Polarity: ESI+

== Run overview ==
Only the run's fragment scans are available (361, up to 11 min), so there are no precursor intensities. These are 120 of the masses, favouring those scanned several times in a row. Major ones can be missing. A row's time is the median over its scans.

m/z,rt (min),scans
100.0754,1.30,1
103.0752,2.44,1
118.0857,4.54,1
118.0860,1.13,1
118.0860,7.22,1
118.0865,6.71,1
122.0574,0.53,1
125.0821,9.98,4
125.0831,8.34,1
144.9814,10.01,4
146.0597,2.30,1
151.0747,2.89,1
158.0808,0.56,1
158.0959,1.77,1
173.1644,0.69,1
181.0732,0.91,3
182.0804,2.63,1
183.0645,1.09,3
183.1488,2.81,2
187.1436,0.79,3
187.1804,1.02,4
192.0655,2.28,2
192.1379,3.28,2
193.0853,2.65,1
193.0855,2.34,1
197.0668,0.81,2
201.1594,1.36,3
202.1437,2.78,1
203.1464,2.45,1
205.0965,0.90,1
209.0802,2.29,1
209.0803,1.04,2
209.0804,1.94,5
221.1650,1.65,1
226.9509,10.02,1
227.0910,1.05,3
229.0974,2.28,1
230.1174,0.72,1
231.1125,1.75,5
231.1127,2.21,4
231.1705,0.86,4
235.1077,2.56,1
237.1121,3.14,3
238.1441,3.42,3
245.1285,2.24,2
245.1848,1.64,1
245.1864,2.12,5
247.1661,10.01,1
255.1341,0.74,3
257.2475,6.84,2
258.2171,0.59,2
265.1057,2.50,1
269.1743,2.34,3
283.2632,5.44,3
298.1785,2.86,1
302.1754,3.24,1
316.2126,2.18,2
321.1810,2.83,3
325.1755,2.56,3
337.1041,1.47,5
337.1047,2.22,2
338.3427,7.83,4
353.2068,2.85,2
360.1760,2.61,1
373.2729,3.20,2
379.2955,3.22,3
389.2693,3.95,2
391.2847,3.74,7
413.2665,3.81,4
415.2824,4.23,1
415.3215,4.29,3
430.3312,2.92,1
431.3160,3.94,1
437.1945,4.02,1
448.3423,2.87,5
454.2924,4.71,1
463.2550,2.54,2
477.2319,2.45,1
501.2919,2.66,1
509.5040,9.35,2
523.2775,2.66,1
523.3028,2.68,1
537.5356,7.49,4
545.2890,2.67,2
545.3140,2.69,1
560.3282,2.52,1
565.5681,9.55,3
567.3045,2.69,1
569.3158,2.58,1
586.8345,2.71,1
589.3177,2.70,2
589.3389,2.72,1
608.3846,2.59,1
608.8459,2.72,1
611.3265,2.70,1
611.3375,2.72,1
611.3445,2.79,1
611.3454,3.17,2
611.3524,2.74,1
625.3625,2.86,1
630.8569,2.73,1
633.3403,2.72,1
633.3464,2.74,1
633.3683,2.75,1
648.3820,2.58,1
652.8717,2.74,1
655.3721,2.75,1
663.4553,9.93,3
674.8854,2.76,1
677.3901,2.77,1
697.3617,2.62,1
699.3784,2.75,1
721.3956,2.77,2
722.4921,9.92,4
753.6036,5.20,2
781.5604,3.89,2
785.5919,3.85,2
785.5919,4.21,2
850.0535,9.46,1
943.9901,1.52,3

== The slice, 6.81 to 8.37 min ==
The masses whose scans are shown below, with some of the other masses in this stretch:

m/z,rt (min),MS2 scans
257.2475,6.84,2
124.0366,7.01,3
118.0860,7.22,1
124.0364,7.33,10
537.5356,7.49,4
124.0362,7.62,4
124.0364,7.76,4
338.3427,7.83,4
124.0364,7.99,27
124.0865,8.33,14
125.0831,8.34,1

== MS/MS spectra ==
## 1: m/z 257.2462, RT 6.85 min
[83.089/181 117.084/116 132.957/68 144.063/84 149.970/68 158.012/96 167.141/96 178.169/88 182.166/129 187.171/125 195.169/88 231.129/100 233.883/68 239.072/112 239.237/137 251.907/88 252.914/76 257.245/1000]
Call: Ion formula probably C16H33O2+. A better scan would help confirm this.

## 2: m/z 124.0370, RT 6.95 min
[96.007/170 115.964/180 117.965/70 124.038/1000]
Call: Ion formula probably C4H7NNaO2+. A better scan would help confirm this.

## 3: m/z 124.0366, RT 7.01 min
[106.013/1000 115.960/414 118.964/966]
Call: Ion formula probably C4H7NNaO2+. A better scan would help confirm this.

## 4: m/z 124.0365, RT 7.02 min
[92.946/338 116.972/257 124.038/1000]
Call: Ion formula probably C4H7NNaO2+. A better scan would help confirm this.

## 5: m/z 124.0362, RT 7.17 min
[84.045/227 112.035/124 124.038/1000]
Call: Ion formula probably C4H7NNaO2+. A better scan would help confirm this. Confidence 0.72.
Peak formulas, by exact mass:
  84.045 = C4H6NO+ (HNaO lost)
  124.038 = C4H7NNaO2+ (precursor)

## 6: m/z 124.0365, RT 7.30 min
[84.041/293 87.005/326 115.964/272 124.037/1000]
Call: Ion formula probably C4H7NNaO2+. A better scan would help confirm this.

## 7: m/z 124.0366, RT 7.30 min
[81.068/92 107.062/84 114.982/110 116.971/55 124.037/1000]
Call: Ion formula probably C4H7NNaO2+. A better scan would help confirm this.

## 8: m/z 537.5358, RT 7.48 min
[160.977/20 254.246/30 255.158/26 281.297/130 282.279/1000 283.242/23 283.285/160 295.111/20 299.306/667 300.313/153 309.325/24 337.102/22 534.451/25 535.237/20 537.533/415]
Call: Tentatively N-[2-(hexadecanoylamino)ethyl]hexadecanamide, CCCCCCCCCCCCCCCC(=O)NCCNC(=O)CCCCCCCCCCCCCCC or a related isomer (C34H68N2O2, [M+H]+). Confidence 0.65. Class: Fatty Acyls.
Peak formulas, by exact mass:
  282.279 = C18H36NO+
  299.306 = C18H39N2O+
  537.533 = C34H69N2O2+ (precursor)

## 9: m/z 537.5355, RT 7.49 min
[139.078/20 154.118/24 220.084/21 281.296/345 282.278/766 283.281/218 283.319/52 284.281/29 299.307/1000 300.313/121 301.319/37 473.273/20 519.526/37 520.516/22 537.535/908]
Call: Tentatively N-[2-(hexadecanoylamino)ethyl]hexadecanamide, CCCCCCCCCCCCCCCC(=O)NCCNC(=O)CCCCCCCCCCCCCCC or a related isomer (C34H68N2O2, [M+H]+). Confidence 0.65. Class: Fatty Acyls.
Peak formulas, by exact mass:
  281.296 = C18H37N2+
  282.278 = C18H36NO+
  299.307 = C18H39N2O+
  537.535 = C34H69N2O2+ (precursor)

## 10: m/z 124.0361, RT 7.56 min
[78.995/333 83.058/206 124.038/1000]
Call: Ion formula probably C4H7NNaO2+. A better scan would help confirm this.

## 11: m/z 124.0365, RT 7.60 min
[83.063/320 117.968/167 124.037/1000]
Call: Ion formula probably C4H7NNaO2+. A better scan would help confirm this.

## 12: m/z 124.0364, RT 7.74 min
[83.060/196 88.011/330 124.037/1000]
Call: Ion formula probably C4H7NNaO2+. A better scan would help confirm this.

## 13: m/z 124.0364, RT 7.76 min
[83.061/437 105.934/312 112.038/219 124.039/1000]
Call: Ion formula probably C4H7NNaO2+. A better scan would help confirm this.

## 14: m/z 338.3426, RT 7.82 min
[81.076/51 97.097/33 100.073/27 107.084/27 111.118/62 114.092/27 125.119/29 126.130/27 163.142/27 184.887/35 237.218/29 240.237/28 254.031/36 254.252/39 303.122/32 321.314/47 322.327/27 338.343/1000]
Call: Probably FA 22:1 amide, C22H43NO, as [M+H]+.

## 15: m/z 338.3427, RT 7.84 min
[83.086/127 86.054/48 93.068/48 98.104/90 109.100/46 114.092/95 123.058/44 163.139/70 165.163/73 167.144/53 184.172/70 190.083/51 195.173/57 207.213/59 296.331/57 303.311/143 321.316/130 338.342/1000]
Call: Ion formula probably C22H44NO+.

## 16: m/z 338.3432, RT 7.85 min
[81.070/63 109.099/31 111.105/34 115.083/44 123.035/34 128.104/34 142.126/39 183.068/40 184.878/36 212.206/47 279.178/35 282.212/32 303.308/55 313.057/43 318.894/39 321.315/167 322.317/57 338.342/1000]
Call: Ion formula probably C22H44NO+.

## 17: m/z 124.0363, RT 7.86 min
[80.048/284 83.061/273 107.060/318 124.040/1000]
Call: Ion formula probably C4H7NNaO2+. A better scan would help confirm this.

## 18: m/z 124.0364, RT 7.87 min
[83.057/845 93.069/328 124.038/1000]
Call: Ion formula probably C4H7NNaO2+. A better scan would help confirm this.

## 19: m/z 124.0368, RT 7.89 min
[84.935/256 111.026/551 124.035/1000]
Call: Ion formula probably C4H7NNaO2+. A better scan would help confirm this.

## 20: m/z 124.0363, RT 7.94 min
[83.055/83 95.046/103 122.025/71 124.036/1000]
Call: Ion formula probably C4H7NNaO2+. A better scan would help confirm this.

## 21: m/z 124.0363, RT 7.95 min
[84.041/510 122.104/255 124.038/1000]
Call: Ion formula probably C4H7NNaO2+. A better scan would help confirm this.

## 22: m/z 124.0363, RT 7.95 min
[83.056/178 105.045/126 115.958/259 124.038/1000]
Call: Ion formula probably C4H7NNaO2+. A better scan would help confirm this.

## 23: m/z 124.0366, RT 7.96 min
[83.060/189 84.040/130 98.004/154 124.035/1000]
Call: Ion formula probably C4H7NNaO2+. A better scan would help confirm this.

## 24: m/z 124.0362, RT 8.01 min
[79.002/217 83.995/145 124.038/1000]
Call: Ion formula probably C4H7NNaO2+. A better scan would help confirm this. Confidence 0.64.

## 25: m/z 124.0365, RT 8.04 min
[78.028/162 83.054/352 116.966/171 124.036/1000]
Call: Ion formula probably C4H7NNaO2+. A better scan would help confirm this.

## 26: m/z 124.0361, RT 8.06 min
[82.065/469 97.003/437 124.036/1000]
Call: Ion formula probably C4H7NNaO2+. A better scan would help confirm this.

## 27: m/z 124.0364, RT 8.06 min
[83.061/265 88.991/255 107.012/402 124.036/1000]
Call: Ion formula probably C4H7NNaO2+. A better scan would help confirm this.

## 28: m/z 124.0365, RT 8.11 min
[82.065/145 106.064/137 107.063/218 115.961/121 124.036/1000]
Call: Ion formula probably C4H7NNaO2+. A better scan would help confirm this.

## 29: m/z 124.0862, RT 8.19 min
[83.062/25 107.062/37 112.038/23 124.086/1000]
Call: Ion formula C6H10N3+; adduct and structure open. A better scan would help confirm this.

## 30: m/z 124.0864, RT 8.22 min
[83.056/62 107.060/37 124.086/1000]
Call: Ion formula C6H10N3+; adduct and structure open. A better scan would help confirm this.

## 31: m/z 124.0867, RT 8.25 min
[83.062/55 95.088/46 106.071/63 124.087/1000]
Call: Ion formula probably C6H10N3+.

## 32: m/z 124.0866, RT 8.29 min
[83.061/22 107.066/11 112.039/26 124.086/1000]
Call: Ion formula C6H10N3+; adduct and structure open. A better scan would help confirm this.

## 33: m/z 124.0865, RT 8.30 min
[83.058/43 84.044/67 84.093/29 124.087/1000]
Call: Ion formula C6H10N3+; adduct and structure open. A better scan would help confirm this.

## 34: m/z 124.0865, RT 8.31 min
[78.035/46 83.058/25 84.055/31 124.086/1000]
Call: Ion formula C6H10N3+; adduct and structure open. A better scan would help confirm this.

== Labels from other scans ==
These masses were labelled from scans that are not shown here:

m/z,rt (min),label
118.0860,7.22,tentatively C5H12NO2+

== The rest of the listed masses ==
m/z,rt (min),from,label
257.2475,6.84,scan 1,tentatively C16H33O2+
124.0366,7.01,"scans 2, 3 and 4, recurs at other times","tentatively C4H7NNaO2+ (perhaps background, or a peak's tail)"
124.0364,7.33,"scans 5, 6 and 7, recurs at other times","tentatively C4H7NNaO2+ (perhaps background, or a peak's tail)"
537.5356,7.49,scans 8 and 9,"tentatively N-[2-(hexadecanoylamino)ethyl]hexadecanamide or an isomer, C34H68N2O2 [M+H]+, usually a lab contaminant"
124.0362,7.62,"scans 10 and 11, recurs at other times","tentatively C4H7NNaO2+ (perhaps background, or a peak's tail)"
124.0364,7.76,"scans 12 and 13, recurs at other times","tentatively C4H7NNaO2+ (perhaps background, or a peak's tail)"
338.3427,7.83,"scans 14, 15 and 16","likely FA 22:1 amide, C22H43NO [M+H]+, usually a lab contaminant"
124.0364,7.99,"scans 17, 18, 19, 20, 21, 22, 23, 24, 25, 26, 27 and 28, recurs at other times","tentatively C4H7NNaO2+ (perhaps background, or a peak's tail)"
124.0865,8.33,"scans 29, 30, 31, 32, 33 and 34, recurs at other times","probably C6H10N3+ (perhaps background, or a peak's tail)"
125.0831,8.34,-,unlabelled